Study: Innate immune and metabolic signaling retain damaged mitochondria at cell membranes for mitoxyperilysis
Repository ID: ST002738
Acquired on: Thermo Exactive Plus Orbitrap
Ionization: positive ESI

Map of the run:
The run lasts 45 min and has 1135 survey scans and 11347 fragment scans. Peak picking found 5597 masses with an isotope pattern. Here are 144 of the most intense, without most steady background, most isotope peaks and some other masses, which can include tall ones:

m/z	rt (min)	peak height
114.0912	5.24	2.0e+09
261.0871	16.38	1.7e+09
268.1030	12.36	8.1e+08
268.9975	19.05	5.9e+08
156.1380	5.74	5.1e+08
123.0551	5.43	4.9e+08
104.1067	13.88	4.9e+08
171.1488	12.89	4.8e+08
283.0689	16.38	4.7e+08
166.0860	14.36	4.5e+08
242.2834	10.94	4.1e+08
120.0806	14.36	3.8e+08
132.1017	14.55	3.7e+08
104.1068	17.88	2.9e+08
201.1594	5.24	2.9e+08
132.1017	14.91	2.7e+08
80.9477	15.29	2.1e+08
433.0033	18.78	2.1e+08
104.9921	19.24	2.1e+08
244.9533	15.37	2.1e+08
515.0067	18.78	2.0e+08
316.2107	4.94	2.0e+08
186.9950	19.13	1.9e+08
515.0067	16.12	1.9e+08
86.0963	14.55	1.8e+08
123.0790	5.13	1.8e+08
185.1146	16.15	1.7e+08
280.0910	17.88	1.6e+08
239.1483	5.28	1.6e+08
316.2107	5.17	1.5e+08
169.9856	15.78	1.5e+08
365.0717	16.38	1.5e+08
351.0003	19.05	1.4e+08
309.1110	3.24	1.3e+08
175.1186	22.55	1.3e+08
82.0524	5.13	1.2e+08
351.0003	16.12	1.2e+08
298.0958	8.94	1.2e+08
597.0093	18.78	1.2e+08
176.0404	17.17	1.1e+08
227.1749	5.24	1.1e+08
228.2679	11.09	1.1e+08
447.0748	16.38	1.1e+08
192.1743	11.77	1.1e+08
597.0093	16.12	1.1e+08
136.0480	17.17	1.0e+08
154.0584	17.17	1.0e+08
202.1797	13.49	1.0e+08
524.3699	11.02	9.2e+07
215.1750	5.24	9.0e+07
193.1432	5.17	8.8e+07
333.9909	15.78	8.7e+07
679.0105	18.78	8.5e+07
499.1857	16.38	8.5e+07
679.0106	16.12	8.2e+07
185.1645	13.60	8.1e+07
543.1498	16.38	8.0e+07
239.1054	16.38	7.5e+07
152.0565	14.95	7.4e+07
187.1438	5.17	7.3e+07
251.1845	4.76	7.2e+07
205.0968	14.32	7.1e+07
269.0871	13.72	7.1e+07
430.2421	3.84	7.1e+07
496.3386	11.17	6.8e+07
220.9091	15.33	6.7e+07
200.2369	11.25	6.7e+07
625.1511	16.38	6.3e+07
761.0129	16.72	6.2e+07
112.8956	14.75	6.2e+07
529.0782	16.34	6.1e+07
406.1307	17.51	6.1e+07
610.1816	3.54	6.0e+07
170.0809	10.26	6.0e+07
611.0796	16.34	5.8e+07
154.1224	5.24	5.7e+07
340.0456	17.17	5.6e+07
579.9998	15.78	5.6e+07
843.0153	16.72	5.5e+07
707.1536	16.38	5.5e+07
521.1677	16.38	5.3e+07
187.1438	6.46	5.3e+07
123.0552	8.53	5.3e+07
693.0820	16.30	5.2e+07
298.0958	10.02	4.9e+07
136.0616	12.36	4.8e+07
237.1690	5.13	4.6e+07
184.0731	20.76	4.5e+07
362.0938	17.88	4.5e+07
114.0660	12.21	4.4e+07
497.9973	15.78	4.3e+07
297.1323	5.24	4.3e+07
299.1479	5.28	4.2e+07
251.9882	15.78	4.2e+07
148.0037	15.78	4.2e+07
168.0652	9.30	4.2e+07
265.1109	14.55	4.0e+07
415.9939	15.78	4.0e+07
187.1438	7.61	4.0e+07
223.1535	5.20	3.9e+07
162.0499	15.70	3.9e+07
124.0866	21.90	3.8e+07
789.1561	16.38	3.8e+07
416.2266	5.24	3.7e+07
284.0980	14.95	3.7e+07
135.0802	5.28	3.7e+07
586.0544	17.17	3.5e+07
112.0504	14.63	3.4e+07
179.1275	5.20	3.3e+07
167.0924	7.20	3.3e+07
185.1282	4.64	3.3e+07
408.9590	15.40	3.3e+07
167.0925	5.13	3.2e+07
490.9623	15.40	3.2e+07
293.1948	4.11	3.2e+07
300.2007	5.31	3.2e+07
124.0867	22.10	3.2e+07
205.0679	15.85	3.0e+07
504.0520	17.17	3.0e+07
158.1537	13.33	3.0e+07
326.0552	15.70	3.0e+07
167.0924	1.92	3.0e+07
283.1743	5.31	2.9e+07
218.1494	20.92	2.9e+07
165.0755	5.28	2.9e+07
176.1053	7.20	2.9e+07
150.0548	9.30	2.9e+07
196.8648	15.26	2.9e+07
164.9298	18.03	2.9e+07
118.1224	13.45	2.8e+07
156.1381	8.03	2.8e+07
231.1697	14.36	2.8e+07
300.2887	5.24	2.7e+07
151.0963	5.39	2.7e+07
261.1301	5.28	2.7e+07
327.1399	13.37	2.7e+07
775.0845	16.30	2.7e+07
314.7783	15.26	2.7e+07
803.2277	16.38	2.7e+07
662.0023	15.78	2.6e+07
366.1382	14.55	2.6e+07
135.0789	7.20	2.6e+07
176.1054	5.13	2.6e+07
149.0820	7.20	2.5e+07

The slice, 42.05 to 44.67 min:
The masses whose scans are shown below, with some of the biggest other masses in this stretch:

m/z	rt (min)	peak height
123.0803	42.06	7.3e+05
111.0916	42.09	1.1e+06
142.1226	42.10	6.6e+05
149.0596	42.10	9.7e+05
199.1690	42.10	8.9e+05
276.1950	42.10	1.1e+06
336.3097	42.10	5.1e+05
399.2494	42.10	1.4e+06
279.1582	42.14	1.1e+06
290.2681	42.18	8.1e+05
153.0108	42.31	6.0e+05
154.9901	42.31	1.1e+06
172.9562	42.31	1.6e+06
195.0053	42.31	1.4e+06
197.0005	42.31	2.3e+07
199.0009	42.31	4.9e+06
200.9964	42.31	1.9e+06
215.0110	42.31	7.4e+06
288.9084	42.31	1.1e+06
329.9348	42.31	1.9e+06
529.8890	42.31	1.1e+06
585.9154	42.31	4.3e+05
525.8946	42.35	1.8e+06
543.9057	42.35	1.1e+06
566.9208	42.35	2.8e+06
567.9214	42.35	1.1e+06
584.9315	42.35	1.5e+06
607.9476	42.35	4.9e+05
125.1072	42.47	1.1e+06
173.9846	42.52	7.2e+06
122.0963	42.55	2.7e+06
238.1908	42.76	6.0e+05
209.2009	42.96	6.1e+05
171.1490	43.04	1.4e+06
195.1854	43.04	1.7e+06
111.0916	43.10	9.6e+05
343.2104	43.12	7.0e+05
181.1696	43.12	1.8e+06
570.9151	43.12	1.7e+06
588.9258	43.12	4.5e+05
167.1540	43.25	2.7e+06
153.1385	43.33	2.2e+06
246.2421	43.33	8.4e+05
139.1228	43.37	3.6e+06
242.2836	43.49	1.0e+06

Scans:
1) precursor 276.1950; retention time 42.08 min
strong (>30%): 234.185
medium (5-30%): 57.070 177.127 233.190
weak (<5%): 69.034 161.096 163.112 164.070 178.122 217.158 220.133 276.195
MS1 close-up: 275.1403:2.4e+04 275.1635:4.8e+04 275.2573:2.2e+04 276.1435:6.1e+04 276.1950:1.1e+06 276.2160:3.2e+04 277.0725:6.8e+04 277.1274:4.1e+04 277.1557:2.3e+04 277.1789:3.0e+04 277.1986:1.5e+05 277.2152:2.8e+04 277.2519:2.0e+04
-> The ion is C17H26NO2+. Estimated probability 0.99.
Assigned peaks:
  57.070 C4H9+
  161.096 C11H13O+
  177.127 C12H17O+
  233.190 C16H25O+
  234.185 C15H24NO+
  276.195 C17H26NO2+ precursor

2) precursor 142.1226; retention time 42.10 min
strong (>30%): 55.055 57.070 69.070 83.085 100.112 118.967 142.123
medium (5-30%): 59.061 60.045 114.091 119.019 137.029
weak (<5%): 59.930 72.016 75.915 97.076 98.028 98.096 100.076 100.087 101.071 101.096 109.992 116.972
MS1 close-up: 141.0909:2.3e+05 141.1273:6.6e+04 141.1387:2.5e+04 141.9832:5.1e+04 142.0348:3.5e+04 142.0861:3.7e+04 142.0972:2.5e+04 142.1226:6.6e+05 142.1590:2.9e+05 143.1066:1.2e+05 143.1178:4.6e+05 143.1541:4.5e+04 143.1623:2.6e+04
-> The ion is C8H16NO+. Estimated probability 0.97.
Assigned peaks:
  55.055 C4H7+
  57.070 C4H9+
  60.045 C2H6NO+
  69.070 C5H9+
  83.085 C6H11+
  100.112 C6H14N+
  114.091 C6H12NO+
  142.123 C8H16NO+ precursor

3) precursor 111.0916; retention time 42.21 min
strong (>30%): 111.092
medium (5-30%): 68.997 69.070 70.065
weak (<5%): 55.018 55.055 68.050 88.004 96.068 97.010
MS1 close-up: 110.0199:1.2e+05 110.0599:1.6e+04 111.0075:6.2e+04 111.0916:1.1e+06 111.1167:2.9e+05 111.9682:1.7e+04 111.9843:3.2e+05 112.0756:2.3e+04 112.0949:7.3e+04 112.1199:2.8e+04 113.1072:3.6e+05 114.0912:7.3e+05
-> The ion is C6H11N2+. Estimated probability 0.97.
Assigned peaks:
  55.055 C4H7+
  68.050 C4H6N+
  69.070 C5H9+
  70.065 C4H8N+
  111.092 C6H11N2+ precursor

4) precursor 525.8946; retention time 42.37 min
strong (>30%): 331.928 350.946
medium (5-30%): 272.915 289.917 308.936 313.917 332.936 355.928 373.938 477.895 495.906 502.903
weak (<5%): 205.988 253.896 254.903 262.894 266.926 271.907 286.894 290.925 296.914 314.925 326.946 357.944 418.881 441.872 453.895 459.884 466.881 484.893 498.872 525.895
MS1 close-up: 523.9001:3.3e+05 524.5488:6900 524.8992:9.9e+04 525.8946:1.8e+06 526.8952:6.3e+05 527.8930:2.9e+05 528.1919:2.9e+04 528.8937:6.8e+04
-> Reads as inorganic or metal-containing ion. Estimated probability 0.80.

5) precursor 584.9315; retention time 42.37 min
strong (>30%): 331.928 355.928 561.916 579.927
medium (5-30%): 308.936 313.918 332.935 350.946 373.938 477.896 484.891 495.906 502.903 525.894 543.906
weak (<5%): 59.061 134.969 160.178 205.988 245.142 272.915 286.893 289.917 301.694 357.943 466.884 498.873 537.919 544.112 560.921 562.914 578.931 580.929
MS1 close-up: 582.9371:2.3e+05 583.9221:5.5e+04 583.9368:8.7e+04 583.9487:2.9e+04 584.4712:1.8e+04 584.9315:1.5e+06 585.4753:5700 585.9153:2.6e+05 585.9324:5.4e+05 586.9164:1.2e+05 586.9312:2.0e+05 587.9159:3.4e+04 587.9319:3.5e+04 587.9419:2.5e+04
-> Reads as inorganic or metal-containing ion. Estimated probability 0.65.

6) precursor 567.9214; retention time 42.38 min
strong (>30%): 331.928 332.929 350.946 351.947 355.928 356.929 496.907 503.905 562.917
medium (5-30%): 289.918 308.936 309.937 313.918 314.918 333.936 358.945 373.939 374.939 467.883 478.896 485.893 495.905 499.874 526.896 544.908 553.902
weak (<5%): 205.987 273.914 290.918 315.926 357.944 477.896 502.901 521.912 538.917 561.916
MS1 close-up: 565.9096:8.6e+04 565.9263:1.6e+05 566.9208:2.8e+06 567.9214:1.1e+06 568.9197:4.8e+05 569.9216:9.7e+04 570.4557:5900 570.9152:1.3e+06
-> Reads as inorganic or metal-containing ion. Estimated probability 0.80.

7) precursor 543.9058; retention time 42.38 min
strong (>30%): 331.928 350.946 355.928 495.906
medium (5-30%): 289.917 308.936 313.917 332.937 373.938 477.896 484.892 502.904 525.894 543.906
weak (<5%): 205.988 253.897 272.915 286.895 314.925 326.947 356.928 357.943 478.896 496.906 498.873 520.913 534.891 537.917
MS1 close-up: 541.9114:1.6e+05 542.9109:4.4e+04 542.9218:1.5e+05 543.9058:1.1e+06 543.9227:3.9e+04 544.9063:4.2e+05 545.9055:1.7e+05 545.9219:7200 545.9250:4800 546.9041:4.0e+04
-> Reads as inorganic or metal-containing ion. Estimated probability 0.80.

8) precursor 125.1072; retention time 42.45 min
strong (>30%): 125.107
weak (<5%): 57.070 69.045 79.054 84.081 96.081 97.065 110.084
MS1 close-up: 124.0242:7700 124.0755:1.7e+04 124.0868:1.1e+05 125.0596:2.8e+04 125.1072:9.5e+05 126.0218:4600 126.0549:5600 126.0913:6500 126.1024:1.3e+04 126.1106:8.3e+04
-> The ion is C7H13N2+. Estimated probability 0.96.
Assigned peaks:
  57.070 C4H9+
  69.045 C3H5N2+
  79.054 C6H7+
  84.081 C5H10N+
  96.081 C6H10N+
  125.107 C7H13N2+ precursor

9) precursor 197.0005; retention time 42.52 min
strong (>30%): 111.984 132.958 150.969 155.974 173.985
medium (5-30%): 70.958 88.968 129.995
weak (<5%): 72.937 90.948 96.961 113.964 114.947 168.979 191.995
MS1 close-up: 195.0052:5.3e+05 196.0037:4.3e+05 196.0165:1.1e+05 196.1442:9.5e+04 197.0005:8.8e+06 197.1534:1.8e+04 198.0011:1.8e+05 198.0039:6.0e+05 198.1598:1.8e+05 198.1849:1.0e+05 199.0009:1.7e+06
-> Reads as inorganic or metal-containing ion. Estimated probability 0.80.

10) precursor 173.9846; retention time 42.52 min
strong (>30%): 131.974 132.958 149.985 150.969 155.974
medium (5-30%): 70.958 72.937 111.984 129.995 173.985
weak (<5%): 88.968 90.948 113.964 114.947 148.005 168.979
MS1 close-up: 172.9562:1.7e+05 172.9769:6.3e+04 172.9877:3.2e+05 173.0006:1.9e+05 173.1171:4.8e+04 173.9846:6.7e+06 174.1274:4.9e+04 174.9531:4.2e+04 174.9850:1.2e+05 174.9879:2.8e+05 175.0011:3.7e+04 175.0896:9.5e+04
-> Reads as inorganic or metal-containing ion. Estimated probability 0.80.

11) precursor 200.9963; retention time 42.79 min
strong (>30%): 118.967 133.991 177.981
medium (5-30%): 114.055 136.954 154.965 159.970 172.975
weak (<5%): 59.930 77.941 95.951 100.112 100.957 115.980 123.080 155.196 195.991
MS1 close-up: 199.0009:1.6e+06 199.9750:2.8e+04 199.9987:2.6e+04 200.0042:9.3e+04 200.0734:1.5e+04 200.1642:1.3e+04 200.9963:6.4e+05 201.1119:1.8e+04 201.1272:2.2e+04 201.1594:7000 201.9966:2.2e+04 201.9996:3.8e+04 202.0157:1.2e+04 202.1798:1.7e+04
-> Reads as inorganic or metal-containing ion. Estimated probability 0.80.

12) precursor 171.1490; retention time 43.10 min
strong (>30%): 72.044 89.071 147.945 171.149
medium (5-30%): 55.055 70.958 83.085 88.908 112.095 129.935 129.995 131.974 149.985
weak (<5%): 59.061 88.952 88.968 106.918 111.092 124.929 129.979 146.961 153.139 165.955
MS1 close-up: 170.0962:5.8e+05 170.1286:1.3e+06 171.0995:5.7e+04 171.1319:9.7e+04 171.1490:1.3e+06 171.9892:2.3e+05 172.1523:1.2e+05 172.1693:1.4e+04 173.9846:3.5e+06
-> Likely formula C9H18N2O ([M+H]+, ion C9H19N2O+). This scan alone may not settle the call. Estimated probability 0.85.
Candidates for C9H18N2O [M+H]+, with the chance of each:
  3-Cyclohexyl-1,1-dimethylurea, CN(C)C(=O)NC1CCCCC1, p=0.26
  other, p=0.74
Assigned peaks:
  55.055 C4H7+
  72.044 C3H6NO+
  83.085 C6H11+
  89.071 C3H9N2O+
  171.149 C9H19N2O+ precursor

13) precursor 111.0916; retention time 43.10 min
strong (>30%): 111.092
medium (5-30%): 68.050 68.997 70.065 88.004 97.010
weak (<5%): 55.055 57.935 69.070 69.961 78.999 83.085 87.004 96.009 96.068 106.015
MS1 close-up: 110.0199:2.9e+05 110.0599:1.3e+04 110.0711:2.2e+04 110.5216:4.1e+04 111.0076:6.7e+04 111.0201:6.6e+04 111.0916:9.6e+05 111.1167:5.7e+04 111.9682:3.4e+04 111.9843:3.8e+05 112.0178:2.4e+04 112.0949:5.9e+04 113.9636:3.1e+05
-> Ion formula probably C6H11N2+.

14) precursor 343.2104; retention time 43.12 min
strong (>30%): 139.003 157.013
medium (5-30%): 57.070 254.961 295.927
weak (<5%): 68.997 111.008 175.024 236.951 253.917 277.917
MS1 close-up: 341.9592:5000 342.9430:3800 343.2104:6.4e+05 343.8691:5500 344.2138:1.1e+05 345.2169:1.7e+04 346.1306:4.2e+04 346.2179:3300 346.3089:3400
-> [M+H]+ of C18H30O6; a weak lead is tributyl (Z)-prop-1-ene-1,2,3-tricarboxylate, CCCCOC(=O)C=C(CC(=O)OCCCC)C(=O)OCCCC or something close to it. Estimated probability 0.53. Likely class: Carboxylic acids and derivatives.
Assigned peaks:
  57.070 C4H9+
  111.008 C5H3O3+
  157.013 C6H5O5+

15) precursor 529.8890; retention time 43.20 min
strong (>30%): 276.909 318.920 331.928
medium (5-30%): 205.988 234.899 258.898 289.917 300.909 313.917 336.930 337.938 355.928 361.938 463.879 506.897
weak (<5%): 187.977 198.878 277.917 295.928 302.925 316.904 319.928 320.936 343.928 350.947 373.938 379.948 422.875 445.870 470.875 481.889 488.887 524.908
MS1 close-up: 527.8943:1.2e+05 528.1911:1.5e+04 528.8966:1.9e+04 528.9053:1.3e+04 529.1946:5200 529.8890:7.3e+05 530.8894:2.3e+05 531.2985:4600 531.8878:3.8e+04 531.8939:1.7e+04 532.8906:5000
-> Reads as inorganic or metal-containing ion. Estimated probability 0.80.

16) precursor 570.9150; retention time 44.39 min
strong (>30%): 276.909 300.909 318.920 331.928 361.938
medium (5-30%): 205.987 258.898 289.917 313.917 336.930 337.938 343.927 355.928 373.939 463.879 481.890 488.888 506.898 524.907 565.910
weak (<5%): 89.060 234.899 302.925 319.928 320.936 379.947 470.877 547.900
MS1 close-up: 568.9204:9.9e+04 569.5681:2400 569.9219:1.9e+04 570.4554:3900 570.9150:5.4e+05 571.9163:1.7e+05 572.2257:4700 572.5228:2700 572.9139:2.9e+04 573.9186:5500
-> Reads as inorganic or metal-containing ion. Estimated probability 0.80.

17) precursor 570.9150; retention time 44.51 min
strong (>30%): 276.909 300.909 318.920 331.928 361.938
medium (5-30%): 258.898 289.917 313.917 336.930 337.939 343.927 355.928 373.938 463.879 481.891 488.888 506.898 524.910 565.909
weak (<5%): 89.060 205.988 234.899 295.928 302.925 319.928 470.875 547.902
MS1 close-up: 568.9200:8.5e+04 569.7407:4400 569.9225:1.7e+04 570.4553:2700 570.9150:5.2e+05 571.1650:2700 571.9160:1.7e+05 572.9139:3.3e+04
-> Reads as inorganic or metal-containing ion. Estimated probability 0.80.

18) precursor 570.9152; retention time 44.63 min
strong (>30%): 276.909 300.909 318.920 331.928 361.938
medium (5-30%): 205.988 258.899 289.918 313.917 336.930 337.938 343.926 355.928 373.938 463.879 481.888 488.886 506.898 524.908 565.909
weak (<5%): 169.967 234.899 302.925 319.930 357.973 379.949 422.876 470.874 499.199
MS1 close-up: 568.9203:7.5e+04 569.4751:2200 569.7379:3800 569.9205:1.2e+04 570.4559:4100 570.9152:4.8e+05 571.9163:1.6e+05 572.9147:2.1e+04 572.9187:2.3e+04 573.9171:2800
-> Reads as inorganic or metal-containing ion. Estimated probability 0.80.

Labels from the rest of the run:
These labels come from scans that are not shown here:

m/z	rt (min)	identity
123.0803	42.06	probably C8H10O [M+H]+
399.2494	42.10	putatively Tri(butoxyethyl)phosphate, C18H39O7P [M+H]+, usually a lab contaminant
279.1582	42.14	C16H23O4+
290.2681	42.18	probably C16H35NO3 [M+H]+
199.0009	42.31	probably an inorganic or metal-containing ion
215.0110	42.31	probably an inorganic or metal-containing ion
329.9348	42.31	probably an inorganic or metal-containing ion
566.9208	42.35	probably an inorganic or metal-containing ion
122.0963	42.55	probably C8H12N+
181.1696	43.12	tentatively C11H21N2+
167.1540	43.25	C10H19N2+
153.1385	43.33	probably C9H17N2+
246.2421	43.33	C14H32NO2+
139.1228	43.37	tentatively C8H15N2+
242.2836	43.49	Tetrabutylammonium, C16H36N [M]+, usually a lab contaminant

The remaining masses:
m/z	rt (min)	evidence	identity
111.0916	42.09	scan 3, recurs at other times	C6H11N2+ (perhaps background, or a peak's tail)
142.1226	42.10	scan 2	C8H16NO+
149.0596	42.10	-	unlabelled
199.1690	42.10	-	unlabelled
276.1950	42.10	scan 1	C17H26NO2+
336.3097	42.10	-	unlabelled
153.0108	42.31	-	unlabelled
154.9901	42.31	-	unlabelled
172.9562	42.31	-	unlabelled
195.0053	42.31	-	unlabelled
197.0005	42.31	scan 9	probably an inorganic or metal-containing ion
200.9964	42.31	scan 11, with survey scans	probably an isotope peak of 199.0009
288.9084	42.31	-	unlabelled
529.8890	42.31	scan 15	probably an inorganic or metal-containing ion
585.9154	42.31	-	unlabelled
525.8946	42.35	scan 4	probably an inorganic or metal-containing ion
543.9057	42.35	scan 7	probably an inorganic or metal-containing ion
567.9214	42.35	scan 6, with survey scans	probably an isotope peak of 566.9208
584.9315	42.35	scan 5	probably an inorganic or metal-containing ion
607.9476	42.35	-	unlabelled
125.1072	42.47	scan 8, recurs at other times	C7H13N2+ (perhaps background, or a peak's tail)
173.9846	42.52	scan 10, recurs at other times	probably an inorganic or metal-containing ion (perhaps background, or a peak's tail)
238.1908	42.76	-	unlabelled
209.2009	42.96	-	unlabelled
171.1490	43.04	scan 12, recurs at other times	probably C9H18N2O [M+H]+ (perhaps background, or a peak's tail)
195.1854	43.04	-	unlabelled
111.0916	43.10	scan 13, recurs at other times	tentatively C6H11N2+ (perhaps background, or a peak's tail)
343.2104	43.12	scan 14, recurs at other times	tentatively tributyl (Z)-prop-1-ene-1,2,3-tricarboxylate or an isomer, C18H30O6 [M+H]+, usually a lab contaminant (perhaps background, or a peak's tail)
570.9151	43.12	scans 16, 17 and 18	probably an inorganic or metal-containing ion
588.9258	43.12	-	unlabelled